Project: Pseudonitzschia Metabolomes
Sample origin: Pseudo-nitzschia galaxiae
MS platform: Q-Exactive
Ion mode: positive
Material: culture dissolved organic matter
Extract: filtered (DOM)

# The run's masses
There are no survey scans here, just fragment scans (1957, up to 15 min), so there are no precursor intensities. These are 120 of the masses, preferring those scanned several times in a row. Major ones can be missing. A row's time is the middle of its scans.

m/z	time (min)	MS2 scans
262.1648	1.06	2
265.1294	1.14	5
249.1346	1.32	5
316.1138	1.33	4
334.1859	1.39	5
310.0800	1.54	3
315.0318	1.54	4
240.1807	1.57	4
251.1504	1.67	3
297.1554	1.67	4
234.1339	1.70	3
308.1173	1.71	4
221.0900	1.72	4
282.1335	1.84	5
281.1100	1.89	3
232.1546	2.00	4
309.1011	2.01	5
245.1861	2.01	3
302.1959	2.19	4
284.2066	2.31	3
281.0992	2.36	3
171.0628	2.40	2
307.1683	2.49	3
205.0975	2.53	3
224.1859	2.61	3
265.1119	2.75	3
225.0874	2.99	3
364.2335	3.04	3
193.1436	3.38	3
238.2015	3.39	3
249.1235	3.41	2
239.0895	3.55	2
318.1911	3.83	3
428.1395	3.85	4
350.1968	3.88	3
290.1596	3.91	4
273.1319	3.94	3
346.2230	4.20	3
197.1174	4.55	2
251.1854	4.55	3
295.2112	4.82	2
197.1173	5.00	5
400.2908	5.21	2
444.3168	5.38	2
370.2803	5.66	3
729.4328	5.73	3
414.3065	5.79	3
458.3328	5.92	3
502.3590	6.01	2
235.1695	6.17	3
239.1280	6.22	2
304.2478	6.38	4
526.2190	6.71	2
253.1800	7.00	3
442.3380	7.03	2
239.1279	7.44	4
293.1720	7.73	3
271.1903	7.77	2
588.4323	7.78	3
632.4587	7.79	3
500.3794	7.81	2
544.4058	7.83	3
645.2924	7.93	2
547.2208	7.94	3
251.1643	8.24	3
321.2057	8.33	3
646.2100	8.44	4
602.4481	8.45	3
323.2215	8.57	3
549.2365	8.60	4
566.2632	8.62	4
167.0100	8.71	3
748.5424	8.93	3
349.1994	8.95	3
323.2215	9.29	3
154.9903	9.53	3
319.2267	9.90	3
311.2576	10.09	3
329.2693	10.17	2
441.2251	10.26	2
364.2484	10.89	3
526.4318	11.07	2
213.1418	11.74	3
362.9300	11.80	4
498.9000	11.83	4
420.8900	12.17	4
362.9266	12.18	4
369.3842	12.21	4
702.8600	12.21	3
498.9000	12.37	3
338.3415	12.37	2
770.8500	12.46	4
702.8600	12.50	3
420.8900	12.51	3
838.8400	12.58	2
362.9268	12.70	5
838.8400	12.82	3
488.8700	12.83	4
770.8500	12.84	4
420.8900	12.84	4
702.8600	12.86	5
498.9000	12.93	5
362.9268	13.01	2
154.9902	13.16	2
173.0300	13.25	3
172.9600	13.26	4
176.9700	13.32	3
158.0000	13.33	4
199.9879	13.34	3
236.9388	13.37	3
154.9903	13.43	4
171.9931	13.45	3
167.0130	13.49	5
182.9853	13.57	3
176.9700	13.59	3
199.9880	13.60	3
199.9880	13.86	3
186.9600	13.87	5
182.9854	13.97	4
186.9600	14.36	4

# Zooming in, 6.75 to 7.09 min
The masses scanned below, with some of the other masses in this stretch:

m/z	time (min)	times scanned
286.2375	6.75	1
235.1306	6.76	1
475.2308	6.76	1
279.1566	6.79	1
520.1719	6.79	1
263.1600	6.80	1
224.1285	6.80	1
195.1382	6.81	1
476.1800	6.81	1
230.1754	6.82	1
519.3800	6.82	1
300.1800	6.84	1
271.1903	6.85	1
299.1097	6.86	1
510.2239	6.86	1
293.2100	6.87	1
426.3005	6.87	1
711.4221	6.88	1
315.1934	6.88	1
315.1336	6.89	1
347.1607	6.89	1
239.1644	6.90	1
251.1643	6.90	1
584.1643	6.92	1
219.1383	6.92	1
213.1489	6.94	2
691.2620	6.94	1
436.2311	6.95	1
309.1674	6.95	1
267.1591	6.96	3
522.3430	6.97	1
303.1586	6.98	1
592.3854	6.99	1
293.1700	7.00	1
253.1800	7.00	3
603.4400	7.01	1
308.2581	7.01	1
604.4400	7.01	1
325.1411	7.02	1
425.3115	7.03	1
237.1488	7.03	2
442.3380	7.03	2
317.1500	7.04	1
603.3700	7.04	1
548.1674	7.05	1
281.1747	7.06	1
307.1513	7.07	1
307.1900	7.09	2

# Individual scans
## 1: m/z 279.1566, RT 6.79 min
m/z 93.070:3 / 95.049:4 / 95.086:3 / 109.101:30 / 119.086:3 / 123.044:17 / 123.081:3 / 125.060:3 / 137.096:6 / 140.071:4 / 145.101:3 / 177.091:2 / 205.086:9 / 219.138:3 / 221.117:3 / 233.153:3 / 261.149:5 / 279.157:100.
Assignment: Tentative composition C14H24NaO4+. A better scan would help confirm this.

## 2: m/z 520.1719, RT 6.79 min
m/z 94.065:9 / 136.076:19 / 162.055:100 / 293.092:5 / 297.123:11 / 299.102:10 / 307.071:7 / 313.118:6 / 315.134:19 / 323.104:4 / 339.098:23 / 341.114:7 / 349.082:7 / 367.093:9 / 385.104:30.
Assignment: Fragments with one fitting formula: 136.076 C8H10NO+, 94.065 C6H8N+. Possible markers: 136.076 (tyrosine immonium). Formula candidates: C27H26N3O8+, score 0.18.

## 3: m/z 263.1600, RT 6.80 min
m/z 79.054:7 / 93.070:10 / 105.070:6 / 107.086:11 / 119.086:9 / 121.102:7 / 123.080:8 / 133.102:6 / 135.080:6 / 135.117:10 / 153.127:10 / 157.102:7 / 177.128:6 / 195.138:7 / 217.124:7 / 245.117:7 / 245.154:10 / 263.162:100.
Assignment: Fragments with one fitting formula: 157.102 C12H13+, 121.102 C9H13+, 107.086 C8H11+, 93.070 C7H9+, 79.054 C6H7+.

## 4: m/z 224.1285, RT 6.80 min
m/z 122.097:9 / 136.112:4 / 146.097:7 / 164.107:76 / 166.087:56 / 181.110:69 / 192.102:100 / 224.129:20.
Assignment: Composition C12H18NO3+; not identified further.

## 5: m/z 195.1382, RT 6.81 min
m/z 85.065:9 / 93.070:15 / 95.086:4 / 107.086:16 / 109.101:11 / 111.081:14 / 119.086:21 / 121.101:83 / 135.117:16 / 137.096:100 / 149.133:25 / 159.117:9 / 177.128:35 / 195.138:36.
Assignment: Assigned product ions: 177.128 C12H17O+, 149.133 C11H17+, 137.096 C9H13O+, 121.101 C9H13+. Composition C12H19O2+; not identified further.

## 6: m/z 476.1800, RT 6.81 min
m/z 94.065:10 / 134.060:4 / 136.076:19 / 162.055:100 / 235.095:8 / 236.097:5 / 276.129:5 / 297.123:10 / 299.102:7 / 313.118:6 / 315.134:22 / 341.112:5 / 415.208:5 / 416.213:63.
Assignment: Tentative composition C26H26N3O6+.

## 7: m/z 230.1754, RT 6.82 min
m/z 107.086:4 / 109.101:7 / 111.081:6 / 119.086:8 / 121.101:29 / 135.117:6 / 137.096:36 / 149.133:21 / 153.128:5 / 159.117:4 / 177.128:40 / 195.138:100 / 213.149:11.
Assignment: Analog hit: 2-((1S)-1-Hydroxypentyl)-4-methoxy-2,3-dihydropyran-6-one | CCCCC(O)C1CC(OC)=CC(=O)O1 | [M+NH4]+ | delta -1.9793 | +CH2 -O. Formula C12H20O3, [M+NH4]+. The formula is firmer than the structure.

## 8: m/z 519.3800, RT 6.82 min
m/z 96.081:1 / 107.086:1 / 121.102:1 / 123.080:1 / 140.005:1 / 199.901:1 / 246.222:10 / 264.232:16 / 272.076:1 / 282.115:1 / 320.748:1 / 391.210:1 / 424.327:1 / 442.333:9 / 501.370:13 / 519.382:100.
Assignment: Composition C30H51N2O5+; not identified further.

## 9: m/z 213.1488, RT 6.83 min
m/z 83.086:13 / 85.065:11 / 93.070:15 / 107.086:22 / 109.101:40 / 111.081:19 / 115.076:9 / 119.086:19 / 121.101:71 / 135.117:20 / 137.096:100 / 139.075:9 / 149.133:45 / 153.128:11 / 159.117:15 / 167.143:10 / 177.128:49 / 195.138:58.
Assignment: Likely formula C12H20O3 ([M+H]+, ion C12H21O3+).

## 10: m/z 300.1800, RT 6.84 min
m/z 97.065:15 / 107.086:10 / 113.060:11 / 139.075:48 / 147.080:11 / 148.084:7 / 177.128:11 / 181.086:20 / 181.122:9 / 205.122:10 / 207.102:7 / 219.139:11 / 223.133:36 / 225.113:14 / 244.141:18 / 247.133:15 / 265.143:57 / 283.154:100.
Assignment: Likely formula C15H22O5 ([M+NH4]+, ion C15H26NO5+).

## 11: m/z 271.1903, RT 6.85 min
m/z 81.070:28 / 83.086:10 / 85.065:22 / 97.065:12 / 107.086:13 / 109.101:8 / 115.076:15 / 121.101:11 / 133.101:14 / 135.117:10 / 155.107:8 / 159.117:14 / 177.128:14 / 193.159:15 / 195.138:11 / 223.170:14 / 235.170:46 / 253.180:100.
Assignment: Fragments: 253.180 C15H25O3+, 235.170 C15H23O2+. Likely formula C15H26O4 ([M+H]+, ion C15H27O4+).

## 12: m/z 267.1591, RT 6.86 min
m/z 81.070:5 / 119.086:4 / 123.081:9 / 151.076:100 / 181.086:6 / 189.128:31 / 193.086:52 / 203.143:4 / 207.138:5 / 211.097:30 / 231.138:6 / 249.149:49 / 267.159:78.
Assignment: Composition C15H23O4+; not identified further.

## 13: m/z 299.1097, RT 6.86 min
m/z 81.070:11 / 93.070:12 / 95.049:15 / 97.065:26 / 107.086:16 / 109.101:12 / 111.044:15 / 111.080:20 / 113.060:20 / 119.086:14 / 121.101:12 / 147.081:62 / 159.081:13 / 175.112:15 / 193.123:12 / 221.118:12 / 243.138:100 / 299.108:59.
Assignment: Fragments with one fitting formula: 113.060 C6H9O2+, 111.080 C7H11O+, 107.086 C8H11+, 97.065 C6H9O+, 95.049 C6H7O+. Formula candidates: C18H19O2S+, score 0.82.

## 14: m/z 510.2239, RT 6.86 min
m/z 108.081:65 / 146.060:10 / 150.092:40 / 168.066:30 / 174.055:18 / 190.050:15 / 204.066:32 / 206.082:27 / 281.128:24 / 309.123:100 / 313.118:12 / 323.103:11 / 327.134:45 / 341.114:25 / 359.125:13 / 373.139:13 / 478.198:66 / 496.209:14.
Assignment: Losses from the precursor: CH4O to 478.198. Tentative composition C27H32N3O7+.

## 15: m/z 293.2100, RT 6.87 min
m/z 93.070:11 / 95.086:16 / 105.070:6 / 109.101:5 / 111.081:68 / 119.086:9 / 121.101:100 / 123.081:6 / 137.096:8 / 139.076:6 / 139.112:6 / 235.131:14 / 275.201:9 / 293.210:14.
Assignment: Fragments with one fitting formula: 121.101 C9H13+, 119.086 C9H11+, 111.081 C7H11O+, 95.086 C7H11+, 93.070 C7H9+. Formula candidates: C18H29O3+, score 0.83. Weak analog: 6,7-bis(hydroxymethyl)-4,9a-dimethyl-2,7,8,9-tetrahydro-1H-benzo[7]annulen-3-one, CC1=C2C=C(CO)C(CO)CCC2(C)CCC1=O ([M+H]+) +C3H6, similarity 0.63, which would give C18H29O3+.

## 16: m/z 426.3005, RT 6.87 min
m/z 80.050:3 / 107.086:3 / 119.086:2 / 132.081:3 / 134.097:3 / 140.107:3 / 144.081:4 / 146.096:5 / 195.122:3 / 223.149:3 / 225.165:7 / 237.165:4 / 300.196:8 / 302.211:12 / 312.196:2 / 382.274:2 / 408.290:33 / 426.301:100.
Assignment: Peaks explained: 408.290 C27H38NO2+, 302.211 C19H28NO2+, 300.196 C19H26NO2+, 225.165 C17H21+. Composition C27H40NO3+; not identified further.

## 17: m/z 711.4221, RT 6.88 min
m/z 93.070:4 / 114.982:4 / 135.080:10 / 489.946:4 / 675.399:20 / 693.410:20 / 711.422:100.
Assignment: Losses from the precursor: H2O to 693.410. Fragments with one fitting formula: 93.070 C7H9+. Formula candidates: C40H59N2O9+, score 0.67. Top candidate: [M+H]+ of C40H58N2O9.

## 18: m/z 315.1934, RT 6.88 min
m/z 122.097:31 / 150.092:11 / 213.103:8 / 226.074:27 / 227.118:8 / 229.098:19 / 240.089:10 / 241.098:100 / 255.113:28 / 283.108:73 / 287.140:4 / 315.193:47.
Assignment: Fragments with one fitting formula: 150.092 C9H12NO+, 122.097 C8H12N+.

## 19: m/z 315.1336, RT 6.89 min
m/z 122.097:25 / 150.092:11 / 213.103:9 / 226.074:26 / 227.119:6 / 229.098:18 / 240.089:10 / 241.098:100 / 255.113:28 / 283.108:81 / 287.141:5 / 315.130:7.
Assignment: Losses from the precursor: CH4O to 283.108, C2H4O2 to 255.113. Tentative composition C17H19N2O4+. A better scan would help confirm this.

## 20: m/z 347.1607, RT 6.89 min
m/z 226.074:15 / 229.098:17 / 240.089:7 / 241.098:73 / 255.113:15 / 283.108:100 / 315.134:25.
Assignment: Likely formula C18H22N2O5 ([M+H]+, ion C18H23N2O5+).

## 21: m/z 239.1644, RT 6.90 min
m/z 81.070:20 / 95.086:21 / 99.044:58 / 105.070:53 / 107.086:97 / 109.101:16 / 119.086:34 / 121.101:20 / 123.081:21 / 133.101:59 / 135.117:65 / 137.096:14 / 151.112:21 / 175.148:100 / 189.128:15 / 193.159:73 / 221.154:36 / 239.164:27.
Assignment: Likely formula C14H22O3 ([M+H]+, ion C14H23O3+).

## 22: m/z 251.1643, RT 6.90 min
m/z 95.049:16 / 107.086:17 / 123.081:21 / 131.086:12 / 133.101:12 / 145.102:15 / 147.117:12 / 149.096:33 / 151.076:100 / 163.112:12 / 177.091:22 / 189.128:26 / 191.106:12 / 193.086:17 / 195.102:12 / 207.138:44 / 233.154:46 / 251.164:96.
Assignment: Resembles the [M+H-H2O]+ spectrum of 5-hydroxyculmorin (CC1(C)C(O)CCC2(C)C3C(O)CC2(C)C(O)C31, m/z 237.1849); the precursor differs by +O -H2. That gives C15H23O3+. The scaffold is a hypothesis.

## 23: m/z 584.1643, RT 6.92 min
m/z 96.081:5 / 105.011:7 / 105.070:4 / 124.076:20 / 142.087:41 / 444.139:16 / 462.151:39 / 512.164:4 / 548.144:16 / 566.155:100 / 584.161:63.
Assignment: Losses from the precursor: H2O to 566.155, 2 H2O to 548.144. Formula candidates: C29H27N3NaO9+, score 0.65. Top candidate: [M+Na]+ of C29H27N3O9. Under C29H27N3NaO9+: fragments: 566.155 C29H25N3NaO8+, 142.087 C7H12NO2+, 124.076 C7H10NO+.

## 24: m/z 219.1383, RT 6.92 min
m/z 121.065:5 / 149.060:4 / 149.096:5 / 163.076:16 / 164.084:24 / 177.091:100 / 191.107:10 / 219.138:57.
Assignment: Composition C14H19O2+; not identified further.

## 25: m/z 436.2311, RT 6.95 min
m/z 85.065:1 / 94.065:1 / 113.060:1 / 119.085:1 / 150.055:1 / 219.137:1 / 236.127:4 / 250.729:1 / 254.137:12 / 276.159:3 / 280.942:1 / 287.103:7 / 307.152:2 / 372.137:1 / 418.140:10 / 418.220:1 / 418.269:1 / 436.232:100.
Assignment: Losses from the precursor: H2O to 418.220. Tentative composition C21H35NNaO7+.

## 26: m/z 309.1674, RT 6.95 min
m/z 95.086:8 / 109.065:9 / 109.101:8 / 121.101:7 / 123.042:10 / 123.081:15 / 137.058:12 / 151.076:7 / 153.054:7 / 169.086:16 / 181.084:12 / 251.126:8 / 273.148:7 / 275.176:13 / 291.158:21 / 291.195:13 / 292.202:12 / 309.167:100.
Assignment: Losses from the precursor: H2O to 291.158. Tentative composition C15H26NaO5+.

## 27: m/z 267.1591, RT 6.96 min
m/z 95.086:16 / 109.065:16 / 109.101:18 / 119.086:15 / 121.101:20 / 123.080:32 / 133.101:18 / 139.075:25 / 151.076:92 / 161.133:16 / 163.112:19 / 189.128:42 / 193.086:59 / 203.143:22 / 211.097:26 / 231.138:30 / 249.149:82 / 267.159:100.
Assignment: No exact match. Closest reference: parthenolide, C=C1C(=O)OC2C1CCC(C)=CCCC1(C)OC21 ([M+H]+ 249.1485), shifted by +18.0106 (+H2O). Ion formula C15H23O4+. The formula is firmer than the structure.

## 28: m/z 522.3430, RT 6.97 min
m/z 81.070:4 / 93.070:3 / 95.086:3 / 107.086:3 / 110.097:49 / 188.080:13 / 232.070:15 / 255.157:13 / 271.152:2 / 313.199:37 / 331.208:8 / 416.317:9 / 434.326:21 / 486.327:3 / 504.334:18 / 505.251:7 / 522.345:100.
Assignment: Losses from the precursor: H2O to 504.334. Likely formula C29H47NO7 ([M+H]+, ion C29H48NO7+). A better scan would help confirm this.

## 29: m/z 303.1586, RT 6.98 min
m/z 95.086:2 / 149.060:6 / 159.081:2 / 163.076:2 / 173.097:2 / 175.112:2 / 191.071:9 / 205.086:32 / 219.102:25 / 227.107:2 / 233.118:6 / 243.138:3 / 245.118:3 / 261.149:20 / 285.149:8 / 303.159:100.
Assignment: Assigned ions: 261.149 C16H21O3+, 219.102 C13H15O3+, 205.086 C12H13O3+, 191.071 C11H11O3+. Tentative composition C18H23O4+.

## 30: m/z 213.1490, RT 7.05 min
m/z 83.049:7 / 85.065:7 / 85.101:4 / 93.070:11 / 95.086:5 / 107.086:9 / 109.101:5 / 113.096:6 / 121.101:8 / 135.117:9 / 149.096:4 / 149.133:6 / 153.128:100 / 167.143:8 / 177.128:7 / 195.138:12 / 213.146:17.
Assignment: Level 3: related to the [M+H-H2O]+ ion of 3-hydroxy-4-decenoic acid, CCCCCC=CC(O)CC(=O)O, with +C2H4O (+44.0262 Da). That gives C12H21O3+. Treat the relationship as a lead only.

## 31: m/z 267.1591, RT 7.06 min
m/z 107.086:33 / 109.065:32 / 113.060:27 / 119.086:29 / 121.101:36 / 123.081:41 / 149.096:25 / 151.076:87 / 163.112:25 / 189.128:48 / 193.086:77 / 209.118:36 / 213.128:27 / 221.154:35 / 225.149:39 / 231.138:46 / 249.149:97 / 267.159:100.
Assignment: Assigned ions: 249.149 C15H21O3+, 151.076 C9H11O2+. Composition C15H23O4+; not identified further.

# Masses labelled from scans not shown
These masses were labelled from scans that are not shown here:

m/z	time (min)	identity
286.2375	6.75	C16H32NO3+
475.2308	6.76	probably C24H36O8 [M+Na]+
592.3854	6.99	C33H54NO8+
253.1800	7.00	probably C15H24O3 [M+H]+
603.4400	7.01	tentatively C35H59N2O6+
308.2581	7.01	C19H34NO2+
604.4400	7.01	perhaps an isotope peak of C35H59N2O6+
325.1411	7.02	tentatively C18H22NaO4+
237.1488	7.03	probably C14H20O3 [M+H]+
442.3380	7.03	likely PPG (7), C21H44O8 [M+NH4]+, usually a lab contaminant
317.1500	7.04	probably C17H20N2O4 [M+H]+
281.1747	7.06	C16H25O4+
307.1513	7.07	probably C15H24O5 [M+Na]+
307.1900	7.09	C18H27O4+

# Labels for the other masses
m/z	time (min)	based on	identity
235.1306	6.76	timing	probably [M+Na]+ of the molecule that gives 230.1754 (C12H20O3)
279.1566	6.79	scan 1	tentatively C14H24NaO4+
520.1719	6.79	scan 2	no label
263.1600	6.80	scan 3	no label
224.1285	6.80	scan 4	C12H18NO3+
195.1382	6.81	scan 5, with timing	probably [M+H-H2O]+ of the molecule that gives 230.1754 (C12H20O3)
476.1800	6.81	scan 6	tentatively C26H26N3O6+
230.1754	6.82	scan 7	probably C12H20O3 [M+NH4]+
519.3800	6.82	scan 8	C30H51N2O5+
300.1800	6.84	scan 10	probably C15H22O5 [M+NH4]+
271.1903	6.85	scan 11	probably C15H26O4 [M+H]+
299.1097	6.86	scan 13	no label
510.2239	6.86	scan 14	tentatively C27H32N3O7+
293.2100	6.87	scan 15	no label
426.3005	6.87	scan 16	C27H40NO3+
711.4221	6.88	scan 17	no label
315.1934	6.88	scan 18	no label
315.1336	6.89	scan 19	tentatively C17H19N2O4+
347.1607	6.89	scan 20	probably C18H22N2O5 [M+H]+
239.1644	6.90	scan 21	probably C14H22O3 [M+H]+
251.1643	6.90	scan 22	C15H23O3+
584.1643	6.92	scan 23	no label
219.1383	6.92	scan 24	C14H19O2+
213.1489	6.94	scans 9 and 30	probably C12H20O3 [M+H]+
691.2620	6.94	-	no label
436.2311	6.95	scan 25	tentatively C21H35NNaO7+
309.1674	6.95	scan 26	tentatively C15H26NaO5+
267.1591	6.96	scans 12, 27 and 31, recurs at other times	C15H23O4+ (perhaps background, or a peak's tail)
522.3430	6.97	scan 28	probably C29H47NO7 [M+H]+
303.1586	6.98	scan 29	tentatively C18H23O4+
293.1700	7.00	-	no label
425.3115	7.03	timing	probably [M+H]+ of the molecule that gives 442.3380 (likely PPG (7)), usually a lab contaminant
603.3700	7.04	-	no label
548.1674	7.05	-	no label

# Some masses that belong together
- At 6.82 min, 3 masses probably come from one molecule, C12H20O3: 230.1754 [M+NH4]+, 235.1306 [M+Na]+ and 195.1382 [M+H-H2O]+.
- At 7.03 min, 2 masses probably come from one molecule, likely PPG (7) (C21H44O8), usually a lab contaminant: 442.3380 [M+NH4]+ and 425.3115 [M+H]+.